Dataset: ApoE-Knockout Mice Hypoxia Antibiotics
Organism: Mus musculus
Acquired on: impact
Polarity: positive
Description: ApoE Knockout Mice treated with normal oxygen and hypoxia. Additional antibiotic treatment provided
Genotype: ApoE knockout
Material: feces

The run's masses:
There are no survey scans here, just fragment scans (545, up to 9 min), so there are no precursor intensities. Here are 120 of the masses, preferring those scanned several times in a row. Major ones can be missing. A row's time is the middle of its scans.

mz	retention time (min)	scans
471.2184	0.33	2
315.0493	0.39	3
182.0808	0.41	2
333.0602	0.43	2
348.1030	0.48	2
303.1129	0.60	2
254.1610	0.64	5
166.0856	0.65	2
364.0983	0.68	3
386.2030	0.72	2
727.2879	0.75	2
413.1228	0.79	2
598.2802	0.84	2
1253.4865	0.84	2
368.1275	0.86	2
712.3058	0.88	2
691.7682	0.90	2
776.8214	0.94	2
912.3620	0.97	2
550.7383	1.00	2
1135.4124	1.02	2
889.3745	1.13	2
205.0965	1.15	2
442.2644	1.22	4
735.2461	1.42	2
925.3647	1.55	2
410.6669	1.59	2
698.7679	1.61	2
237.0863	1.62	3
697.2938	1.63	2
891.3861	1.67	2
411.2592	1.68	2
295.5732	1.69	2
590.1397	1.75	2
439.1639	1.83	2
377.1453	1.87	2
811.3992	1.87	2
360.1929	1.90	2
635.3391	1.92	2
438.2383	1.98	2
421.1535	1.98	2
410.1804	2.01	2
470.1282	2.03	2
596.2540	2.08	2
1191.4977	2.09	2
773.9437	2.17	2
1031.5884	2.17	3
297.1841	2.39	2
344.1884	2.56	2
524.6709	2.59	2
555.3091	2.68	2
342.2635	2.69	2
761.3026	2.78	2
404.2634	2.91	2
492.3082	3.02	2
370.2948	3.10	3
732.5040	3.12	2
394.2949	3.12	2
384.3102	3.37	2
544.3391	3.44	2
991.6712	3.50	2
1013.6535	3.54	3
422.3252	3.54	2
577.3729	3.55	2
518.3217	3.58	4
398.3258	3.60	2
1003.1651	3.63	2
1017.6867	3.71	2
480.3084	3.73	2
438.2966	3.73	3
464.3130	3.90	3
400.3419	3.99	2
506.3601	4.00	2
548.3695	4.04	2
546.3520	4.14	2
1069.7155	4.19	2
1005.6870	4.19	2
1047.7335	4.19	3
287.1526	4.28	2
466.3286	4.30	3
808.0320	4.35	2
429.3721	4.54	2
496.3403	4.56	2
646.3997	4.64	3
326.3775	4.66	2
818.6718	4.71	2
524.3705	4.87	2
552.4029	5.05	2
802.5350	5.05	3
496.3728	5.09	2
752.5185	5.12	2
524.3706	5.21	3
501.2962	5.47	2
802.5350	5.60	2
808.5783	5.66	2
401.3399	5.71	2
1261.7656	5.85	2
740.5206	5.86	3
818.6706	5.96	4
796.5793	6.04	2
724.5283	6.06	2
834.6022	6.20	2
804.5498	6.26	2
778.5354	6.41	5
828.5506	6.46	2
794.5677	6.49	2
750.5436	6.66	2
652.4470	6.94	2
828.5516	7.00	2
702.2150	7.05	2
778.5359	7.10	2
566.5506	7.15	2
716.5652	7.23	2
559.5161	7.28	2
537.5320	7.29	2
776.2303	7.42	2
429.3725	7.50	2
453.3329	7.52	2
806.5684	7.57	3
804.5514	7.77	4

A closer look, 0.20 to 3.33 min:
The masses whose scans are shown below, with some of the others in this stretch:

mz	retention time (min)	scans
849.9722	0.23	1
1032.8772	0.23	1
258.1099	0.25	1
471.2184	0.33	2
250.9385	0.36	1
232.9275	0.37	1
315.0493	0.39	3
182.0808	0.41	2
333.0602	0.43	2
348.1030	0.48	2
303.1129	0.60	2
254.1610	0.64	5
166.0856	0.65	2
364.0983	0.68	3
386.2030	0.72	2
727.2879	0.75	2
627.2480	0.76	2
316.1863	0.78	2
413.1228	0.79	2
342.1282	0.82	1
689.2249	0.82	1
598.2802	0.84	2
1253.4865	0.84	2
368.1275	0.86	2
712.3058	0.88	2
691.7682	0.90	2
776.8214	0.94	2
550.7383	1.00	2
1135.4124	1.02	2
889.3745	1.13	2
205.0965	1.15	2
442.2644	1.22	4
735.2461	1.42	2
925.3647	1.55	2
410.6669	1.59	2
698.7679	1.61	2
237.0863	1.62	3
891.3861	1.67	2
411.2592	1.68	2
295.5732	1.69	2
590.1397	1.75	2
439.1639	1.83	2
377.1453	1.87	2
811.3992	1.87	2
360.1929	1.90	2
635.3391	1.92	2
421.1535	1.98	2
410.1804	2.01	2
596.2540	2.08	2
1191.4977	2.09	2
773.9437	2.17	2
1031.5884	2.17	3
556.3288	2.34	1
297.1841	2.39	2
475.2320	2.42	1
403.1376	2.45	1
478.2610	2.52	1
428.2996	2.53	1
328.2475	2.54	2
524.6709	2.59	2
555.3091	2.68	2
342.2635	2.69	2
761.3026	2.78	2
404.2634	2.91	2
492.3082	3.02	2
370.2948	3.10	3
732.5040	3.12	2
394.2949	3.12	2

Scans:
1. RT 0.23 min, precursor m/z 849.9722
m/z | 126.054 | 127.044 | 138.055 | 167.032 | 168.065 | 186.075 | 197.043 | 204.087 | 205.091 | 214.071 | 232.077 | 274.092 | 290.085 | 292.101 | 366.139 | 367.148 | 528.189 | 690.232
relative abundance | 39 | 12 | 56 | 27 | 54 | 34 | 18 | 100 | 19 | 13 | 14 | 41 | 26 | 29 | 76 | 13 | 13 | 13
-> Small ions: 138.055 C7H8NO2+.

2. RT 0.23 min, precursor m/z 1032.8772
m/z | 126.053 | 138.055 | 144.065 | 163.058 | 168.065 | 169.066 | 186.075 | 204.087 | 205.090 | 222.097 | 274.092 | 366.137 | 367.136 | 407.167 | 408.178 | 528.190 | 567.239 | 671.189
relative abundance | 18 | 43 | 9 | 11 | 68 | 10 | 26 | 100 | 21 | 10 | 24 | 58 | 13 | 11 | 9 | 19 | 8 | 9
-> Small ions: 168.065 C8H10NO3+, 144.065 C6H10NO3+, 138.055 C7H8NO2+.

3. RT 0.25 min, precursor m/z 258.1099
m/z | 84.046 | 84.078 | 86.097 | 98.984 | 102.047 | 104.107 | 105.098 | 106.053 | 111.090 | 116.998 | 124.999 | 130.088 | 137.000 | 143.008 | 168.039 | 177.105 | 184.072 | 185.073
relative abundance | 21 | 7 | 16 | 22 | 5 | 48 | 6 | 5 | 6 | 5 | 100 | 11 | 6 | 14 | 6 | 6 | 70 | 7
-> Ion formula C8H21NO6P+; adduct and structure open. Likely class: Glycerophospholipids. This scan alone may not settle the call.
Peaks: 184.072 C5H15NO4P+ loss of C3H6O2; 124.999 C2H6O4P+ loss of C6H15NO2; 104.107 C5H14NO+ loss of C3H7O5P; 98.984 H4O4P+ loss of C8H17NO2

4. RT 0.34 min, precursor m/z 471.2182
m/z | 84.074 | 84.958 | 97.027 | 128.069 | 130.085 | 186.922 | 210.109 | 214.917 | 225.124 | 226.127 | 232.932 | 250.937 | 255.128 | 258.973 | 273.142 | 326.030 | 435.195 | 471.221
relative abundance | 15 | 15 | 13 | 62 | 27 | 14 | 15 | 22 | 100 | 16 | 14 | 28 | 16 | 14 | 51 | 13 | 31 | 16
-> Best ion formula, uncertain: C18H35N2O12+.

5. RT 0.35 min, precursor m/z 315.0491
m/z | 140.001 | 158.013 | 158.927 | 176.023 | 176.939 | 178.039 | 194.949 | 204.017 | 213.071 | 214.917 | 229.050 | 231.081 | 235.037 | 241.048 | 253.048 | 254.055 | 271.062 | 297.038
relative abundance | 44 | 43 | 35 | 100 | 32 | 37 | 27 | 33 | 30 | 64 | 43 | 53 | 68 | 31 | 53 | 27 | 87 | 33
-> Ion formula C16H11O7+; adduct and structure open. This scan alone may not settle the call. Some main peaks are unassigned, so the spectrum may be mixed.

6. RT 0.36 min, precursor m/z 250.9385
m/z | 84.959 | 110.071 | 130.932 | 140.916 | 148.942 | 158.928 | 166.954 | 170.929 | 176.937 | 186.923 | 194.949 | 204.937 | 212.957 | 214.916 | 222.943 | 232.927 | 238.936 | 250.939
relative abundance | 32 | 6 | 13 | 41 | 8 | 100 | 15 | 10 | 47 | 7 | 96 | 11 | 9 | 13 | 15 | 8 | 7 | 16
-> Likely inorganic or metal-containing ion.

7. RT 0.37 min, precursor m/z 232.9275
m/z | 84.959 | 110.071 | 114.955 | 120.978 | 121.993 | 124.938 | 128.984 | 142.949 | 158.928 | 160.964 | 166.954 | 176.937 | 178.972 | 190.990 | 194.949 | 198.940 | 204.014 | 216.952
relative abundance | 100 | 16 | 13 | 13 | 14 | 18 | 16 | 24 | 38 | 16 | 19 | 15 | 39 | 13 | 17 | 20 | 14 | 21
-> Precursor loses H2S to 198.940.

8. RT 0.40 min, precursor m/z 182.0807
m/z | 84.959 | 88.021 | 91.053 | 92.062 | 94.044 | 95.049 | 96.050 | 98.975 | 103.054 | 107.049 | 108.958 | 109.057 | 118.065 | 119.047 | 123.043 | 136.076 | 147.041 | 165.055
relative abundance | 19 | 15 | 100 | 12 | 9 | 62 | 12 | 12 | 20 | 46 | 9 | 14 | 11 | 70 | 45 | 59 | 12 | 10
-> Likely Tyrosine, NC(Cc1ccc(O)cc1)C(=O)O (C9H11NO3, [M+H]+). Likely class: Carboxylic acids and derivatives. This scan alone may not settle the call.
Peaks: 165.055 C9H9O3+ loss of NH3; 136.076 C8H10NO+ tyrosine immonium; 123.043 C7H7O2+ loss of C2H5NO; 118.065 C8H8N+ loss of CH2O2 + H2O; 107.049 C7H7O+ hydroxybenzyl; 103.054 C8H7+ loss of CH5NO3; 95.049 C6H7O+ from *c1ccc(O)cc1; 92.062 C7H8+•; 91.053 C7H7+ benzyl/tropylium
Candidates for C9H11NO3 [M+H]+, with the chance of each: 0.83 Tyrosine, NC(Cc1ccc(O)cc1)C(=O)O; 0.17 something else

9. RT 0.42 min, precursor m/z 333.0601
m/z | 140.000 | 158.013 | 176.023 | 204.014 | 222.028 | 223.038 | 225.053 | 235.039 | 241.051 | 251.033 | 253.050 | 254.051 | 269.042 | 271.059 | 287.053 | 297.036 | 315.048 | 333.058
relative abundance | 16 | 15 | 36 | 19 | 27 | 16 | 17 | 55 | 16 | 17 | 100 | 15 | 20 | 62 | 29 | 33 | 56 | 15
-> Best ion formula, uncertain: C16H13O8+. This ion alone may not settle the call.
Peaks: 333.058 C16H13O8+ precursor; 315.048 C16H11O7+ loss of H2O; 287.053 C15H11O6+ loss of CH2O2; 271.059 C15H11O5+ loss of CH2O3; 253.050 C15H9O4+ loss of CH4O4

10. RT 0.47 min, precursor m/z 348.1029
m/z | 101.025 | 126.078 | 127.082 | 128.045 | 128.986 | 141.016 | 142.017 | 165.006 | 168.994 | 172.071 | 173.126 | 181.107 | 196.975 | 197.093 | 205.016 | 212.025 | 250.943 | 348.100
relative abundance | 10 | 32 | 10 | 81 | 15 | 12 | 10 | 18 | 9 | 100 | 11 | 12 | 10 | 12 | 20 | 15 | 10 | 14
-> Tentatively Cc1ncc([N+](=O)[O-])n1CCOC1OC(C(=O)O)C(O)C(O)C1O or a related isomer (C12H17N3O9, [M+H]+).
Peaks: 348.100 C12H18N3O9+ precursor; 172.071 C6H10N3O3+ loss of C6H8O6; 141.016 C4H3N3O3+•; 128.045 C4H6N3O2+
Candidates for C12H17N3O9 [M+H]+, with the chance of each: 0.40 Cc1ncc([N+](=O)[O-])n1CCOC1OC(C(=O)O)C(O)C(O)C1O; 0.05 Cc1nc([N+](=O)[O-])cn1CCOC1OC(C(=O)O)C(O)C(O)C1O (in silico); 0.55 something else

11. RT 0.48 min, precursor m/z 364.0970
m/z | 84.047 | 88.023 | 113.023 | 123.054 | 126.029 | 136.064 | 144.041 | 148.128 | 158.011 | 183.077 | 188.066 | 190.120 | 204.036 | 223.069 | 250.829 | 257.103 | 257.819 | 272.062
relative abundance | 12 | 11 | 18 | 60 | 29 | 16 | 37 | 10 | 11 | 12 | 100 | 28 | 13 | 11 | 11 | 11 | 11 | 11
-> Likely formula C12H17N3O10 ([M+H]+, ion C12H18N3O10+). This scan alone may not settle the call.
Peaks: 272.062 C10H12N2O7+•; 204.036 C6H8N2O6+•; 188.066 C6H10N3O4+ loss of C6H8O6; 126.029 C4H4N3O2+; 113.023 C5H5O3+
Candidates for C12H17N3O10 [M+H]+, with the chance of each: 0.39 O=C(O)C1OC(OCCn2c([N+](=O)[O-])cnc2CO)C(O)C(O)C1O; 0.06 O=C(O)C1OC(OCc2ncc([N+](=O)[O-])n2CCO)C(O)C(O)C1O (in silico); 0.55 something else

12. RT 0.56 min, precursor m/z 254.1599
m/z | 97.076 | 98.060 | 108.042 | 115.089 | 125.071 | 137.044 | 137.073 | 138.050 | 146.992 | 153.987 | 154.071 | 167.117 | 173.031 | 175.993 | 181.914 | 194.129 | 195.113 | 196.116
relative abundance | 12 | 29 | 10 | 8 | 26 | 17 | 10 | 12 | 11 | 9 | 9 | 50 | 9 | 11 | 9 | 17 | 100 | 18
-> Likely formula C11H19N5O2 ([M+H]+, ion C11H20N5O2+). This scan alone may not settle the call.
Peaks: 195.113 C10H15N2O2+ loss of CH5N3; 167.117 C9H15N2O+ loss of C2H5N3O; 154.071 C5H8N5O+ loss of C6H12O; 125.071 C6H9N2O+ loss of C5H11N3O; 108.042 C4H4N4+•; 98.060 C5H8NO+ loss of C6H12N4O; 97.076 C5H9N2+ loss of C6H11N3O2
Candidates for C11H19N5O2 [M+H]+, with the chance of each: 0.36 Verpacamide A, NC(N)=NCCCC1NC(=O)C2CCCN2C1=O; 0.64 something else

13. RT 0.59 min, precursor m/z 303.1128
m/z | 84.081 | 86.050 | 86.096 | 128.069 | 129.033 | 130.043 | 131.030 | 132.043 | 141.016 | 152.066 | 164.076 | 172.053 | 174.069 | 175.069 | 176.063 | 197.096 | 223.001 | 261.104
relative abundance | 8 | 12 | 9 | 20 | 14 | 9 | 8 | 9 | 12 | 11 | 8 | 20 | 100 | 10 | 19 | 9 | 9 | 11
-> Precursor loses C5H7NO3 to 174.069. Small ions: 86.096 C5H12N+.

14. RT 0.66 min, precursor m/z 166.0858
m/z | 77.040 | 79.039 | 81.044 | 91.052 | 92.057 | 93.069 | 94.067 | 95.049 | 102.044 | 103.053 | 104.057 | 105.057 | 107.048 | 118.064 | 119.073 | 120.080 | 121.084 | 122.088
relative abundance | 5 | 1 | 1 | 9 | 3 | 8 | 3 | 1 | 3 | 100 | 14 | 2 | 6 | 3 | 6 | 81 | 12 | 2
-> Tentatively Phenylalanine, NC(Cc1ccccc1)C(=O)O (C9H11NO2, [M+H]+).
Peaks: 120.080 C8H10N+ loss of CH2O2; 107.048 C7H7O+ loss of C2H5NO; 103.053 C8H7+ loss of CH5NO2; 93.069 C7H9+ loss of C2H3NO2
Candidates for C9H11NO2 [M+H]+, with the chance of each: 0.67 Phenylalanine, NC(Cc1ccccc1)C(=O)O; 0.33 something else

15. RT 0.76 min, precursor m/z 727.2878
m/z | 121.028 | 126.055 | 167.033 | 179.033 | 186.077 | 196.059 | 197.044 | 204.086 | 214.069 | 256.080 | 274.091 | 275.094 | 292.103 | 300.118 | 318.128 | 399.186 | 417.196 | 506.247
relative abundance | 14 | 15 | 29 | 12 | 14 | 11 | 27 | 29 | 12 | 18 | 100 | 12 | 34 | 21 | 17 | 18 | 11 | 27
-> Small ions: 126.055 C6H8NO2+.

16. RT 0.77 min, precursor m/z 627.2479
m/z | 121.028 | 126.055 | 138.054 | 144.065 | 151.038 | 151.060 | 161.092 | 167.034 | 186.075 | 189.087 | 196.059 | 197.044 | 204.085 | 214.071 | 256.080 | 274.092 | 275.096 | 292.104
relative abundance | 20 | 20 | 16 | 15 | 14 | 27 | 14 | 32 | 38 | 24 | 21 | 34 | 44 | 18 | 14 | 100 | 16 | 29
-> Small ions: 161.092 C6H13N2O3+, 144.065 C6H10NO3+, 126.055 C6H8NO2+.

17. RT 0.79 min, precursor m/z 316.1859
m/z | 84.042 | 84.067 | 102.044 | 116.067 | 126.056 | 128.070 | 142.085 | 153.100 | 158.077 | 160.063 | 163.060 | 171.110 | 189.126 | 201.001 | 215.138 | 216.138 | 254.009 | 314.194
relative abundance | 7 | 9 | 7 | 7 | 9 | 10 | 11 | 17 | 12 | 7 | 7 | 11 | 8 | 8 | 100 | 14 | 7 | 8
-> Best ion formula, uncertain: C14H26N3O5+.
Peaks: 215.138 C10H19N2O3+ loss of C4H7NO2; 163.060 C6H11O5+ loss of C8H15N3; 142.085 C7H12NO2+ loss of C7H14N2O3; 128.070 C6H10NO2+ loss of C8H16N2O3

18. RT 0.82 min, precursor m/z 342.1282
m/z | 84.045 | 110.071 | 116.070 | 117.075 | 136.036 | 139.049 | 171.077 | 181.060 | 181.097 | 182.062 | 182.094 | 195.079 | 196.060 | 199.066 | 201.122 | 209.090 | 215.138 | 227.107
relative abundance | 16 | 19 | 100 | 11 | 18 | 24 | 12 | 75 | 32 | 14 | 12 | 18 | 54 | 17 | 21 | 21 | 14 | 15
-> Best ion formula, uncertain: C14H20N3O7+. This scan alone may not settle the call.
Peaks: 201.122 C9H17N2O3+ loss of C5H3NO4; 196.060 C9H10NO4+ loss of C5H10N2O3; 195.079 C12H9N3+•; 182.094 C10H14O3+•; 181.097 C9H13N2O2+ loss of C5H7NO5; 181.060 C8H9N2O3+ loss of C6H11NO4; 171.077 C7H11N2O3+ loss of C7H9NO4; 139.049 C6H7N2O2+; 116.070 C5H10NO2+; 110.071 C5H8N3+; 84.045 C4H6NO+

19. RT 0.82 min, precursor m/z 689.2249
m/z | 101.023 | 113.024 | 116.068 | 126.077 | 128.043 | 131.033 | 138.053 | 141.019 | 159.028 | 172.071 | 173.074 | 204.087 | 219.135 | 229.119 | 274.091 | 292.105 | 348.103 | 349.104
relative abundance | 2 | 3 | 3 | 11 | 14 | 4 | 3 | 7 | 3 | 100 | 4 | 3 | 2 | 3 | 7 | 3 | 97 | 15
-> Best ion formula, uncertain: C25H41N2O20+. This scan alone may not settle the call.

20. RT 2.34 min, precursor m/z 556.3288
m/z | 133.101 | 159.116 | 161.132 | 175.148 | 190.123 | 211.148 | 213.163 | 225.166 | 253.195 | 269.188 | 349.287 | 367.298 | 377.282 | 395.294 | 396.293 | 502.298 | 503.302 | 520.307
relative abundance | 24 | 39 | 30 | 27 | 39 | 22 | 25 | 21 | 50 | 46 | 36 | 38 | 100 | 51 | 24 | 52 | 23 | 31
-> Likely formula C29H49NO7S ([M+H]+, ion C29H50NO7S+). Likely class: Steroids and steroid derivatives.
Peaks: 520.307 C29H46NO5S+ loss of 2 H2O; 502.298 C29H44NO4S+ loss of 3 H2O; 395.294 C27H39O2+; 377.282 C27H37O+; 367.298 C26H39O+; 349.287 C26H37+; 269.188 C19H25O+; 253.195 C19H25+; 225.166 C14H25S+; 213.163 C16H21+; 190.123 C12H16NO+; 175.148 C13H19+; 161.132 C12H17+; 159.116 C12H15+; 133.101 C10H13+
Candidates for C29H49NO7S [M+H]+, with the chance of each: 0.07 CC(=CCCC(C)C1CCC2C3C(O)C(O)C4CC(O)CCC4(C)C3CCC12C)C(=O)NCCS(=O)(=O)O (in silico); 0.03 CC(CCCC(C)C1CCC2C3C(=O)CC4CC(O)CCC4(C)C3CC(O)C12C)C(=O)NCCS(=O)(=O)O (in silico); 0.90 something else

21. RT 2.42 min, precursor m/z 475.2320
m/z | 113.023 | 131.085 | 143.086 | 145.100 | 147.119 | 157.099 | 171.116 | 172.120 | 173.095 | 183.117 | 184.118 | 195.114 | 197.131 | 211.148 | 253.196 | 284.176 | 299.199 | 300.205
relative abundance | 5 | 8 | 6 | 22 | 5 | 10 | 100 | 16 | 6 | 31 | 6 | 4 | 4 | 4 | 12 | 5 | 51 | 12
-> Likely formula C26H34O8 ([M+H]+, ion C26H35O8+).
Peaks: 299.199 C20H27O2+ loss of C6H8O6; 211.148 C16H19+; 183.117 C14H15+; 173.095 C12H13O+; 171.116 C13H15+; 145.100 C11H13+; 143.086 C11H11+; 131.085 C10H11+; 113.023 C5H5O3+

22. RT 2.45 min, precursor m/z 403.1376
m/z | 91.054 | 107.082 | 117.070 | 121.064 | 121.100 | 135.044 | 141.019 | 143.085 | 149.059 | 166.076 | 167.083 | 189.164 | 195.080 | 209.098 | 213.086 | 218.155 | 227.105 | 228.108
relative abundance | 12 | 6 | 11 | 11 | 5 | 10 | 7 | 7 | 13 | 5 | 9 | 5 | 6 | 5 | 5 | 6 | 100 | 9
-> Likely formula C21H22O8 ([M+H]+, ion C21H23O8+).
Peaks: 227.105 C15H15O2+ loss of C6H8O6; 195.080 C14H11O+; 149.059 C9H9O2+; 143.085 C11H11+; 135.044 C8H7O2+; 121.100 C9H13+; 121.064 C8H9O+; 117.070 C9H9+; 91.054 C7H7+
Candidates for C21H22O8 [M+H]+, with the chance of each: 0.15 COc1cc(C=Cc2ccccc2)cc(OC2OC(C(=O)O)C(O)C(O)C2O)c1 (in silico); 0.85 something else

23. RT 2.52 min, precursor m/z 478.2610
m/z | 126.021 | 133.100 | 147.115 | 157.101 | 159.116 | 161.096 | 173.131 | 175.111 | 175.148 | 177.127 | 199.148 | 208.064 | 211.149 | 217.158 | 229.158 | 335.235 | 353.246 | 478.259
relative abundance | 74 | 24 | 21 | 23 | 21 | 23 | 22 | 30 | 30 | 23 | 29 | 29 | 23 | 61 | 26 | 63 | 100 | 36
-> Likely formula C26H39NO5S ([M+H]+, ion C26H40NO5S+).
Peaks: 478.259 C26H40NO5S+ precursor; 353.246 C24H33O2+ loss of C2H7NO3S; 335.235 C24H31O+; 229.158 C16H21O+; 217.158 C15H21O+; 208.064 C7H14NO4S+; 199.148 C15H19+; 177.127 C12H17O+; 175.148 C13H19+; 175.111 C12H15O+; 173.131 C13H17+; 161.096 C11H13O+; 159.116 C12H15+; 157.101 C12H13+; 133.100 C10H13+; 126.021 C2H8NO3S+
Candidates, with the chance of each: 0.17 CC(CCC(=O)NCCS(=O)(=O)O)C1CCC2C3C=CC4=CC(=O)CCC4(C)C3CCC12C as [M+H]+ (in silico); 0.06 CC(CCC(=O)NCCS(=O)(=O)O)C1CCC2C3C(O)CC4=CC(=O)CCC4(C)C3CCC12C as [M+H-H2O]+; 0.77 something else

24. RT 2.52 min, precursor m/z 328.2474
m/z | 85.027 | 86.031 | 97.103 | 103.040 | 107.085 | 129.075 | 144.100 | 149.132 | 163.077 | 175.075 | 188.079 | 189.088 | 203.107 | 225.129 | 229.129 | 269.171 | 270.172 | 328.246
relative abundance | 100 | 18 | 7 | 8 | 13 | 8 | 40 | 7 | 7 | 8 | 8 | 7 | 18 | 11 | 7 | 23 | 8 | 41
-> Ion formula C18H34NO4+; adduct and structure open.
Peaks: 328.246 C18H34NO4+ precursor; 175.075 C11H11O2+; 149.132 C11H17+ loss of C7H17NO4; 107.085 C8H11+; 103.040 C4H7O3+; 85.027 C4H5O2+

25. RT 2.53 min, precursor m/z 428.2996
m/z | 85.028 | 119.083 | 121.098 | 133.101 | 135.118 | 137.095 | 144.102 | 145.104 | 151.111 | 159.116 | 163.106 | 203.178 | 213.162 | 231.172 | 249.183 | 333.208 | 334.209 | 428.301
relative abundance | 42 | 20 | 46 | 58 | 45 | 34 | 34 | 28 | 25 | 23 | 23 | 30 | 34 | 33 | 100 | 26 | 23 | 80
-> CAR 16:2;O2, C23H41NO6, [M+H]+; acylcarnitine by its class-specific fragments.
Peaks: 428.301 C23H42NO6+ precursor; 249.183 C16H25O2+ loss of C7H17NO4; 213.162 C16H21+; 203.178 C15H23+; 159.116 C12H15+; 151.111 C10H15O+; 144.102 C7H14NO2+; 137.095 C9H13O+; 133.101 C10H13+; 85.028 C4H5O2+

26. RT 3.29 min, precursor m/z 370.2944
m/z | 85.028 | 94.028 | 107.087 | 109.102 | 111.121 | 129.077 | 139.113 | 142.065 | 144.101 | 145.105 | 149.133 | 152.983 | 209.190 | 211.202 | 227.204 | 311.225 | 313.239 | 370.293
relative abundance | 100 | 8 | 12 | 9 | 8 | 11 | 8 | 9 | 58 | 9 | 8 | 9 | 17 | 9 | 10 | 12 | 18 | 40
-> Ion formula C21H40NO4+; adduct and structure open.
Peaks: 370.293 C21H40NO4+ precursor; 144.101 C7H14NO2+; 142.065 C10H8N+; 94.028 C5H4NO+; 85.028 C4H5O2+

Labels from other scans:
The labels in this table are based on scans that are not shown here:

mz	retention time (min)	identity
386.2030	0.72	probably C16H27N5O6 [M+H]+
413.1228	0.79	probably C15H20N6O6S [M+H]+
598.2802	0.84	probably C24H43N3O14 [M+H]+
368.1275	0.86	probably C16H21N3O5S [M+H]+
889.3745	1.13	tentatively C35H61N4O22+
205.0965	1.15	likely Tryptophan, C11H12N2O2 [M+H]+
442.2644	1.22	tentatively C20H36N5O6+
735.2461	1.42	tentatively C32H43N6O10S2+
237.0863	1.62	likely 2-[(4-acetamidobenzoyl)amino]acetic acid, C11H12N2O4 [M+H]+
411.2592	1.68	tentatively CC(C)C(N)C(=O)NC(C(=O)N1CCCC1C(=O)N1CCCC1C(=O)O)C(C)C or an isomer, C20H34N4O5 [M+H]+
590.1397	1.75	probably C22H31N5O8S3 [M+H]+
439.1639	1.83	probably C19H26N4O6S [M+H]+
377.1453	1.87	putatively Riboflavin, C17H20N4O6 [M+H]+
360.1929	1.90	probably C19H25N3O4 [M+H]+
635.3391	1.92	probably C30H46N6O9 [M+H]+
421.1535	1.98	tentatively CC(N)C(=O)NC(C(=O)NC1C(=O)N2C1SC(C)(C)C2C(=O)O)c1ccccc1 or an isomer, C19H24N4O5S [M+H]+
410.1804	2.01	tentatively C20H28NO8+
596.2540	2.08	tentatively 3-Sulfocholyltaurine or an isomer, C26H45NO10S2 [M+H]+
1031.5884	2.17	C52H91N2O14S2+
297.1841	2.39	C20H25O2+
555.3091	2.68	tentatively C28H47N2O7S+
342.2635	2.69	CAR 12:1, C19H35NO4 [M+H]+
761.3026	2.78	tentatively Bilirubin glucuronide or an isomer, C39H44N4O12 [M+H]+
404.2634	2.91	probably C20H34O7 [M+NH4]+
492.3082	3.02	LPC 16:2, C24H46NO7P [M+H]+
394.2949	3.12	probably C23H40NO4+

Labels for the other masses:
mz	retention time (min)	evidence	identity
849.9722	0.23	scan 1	unknown
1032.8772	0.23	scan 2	unknown
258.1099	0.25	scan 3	probably C8H21NO6P+
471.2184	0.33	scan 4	tentatively C18H35N2O12+
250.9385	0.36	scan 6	probably an inorganic or metal-containing ion
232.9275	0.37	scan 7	unknown
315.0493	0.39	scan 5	probably C16H11O7+ (the spectrum may be mixed)
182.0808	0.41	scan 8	likely Tyrosine, C9H11NO3 [M+H]+
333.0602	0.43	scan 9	tentatively C16H13O8+
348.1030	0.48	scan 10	tentatively Cc1ncc([N+](=O)[O-])n1CCOC1OC(C(=O)O)C(O)C(O)C1O or an isomer, C12H17N3O9 [M+H]+
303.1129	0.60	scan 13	unknown
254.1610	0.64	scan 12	probably C11H19N5O2 [M+H]+
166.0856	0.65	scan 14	tentatively Phenylalanine, C9H11NO2 [M+H]+
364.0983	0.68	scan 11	probably C12H17N3O10 [M+H]+
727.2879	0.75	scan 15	unknown
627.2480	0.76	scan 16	unknown
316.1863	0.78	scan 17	tentatively C14H26N3O5+
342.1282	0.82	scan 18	tentatively C14H20N3O7+
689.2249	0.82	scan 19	tentatively C25H41N2O20+
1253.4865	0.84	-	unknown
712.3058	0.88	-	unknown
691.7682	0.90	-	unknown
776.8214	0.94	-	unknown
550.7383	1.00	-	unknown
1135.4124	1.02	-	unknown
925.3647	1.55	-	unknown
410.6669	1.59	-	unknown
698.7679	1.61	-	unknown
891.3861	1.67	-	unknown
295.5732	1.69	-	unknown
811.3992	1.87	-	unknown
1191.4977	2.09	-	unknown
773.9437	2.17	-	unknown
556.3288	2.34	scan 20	probably C29H49NO7S [M+H]+
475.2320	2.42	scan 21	probably C26H34O8 [M+H]+
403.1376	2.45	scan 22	probably C21H22O8 [M+H]+
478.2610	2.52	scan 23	probably C26H39NO5S [M+H]+
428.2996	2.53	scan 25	CAR 16:2;O2, C23H41NO6 [M+H]+
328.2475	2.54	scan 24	C18H34NO4+
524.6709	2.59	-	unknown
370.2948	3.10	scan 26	C21H40NO4+
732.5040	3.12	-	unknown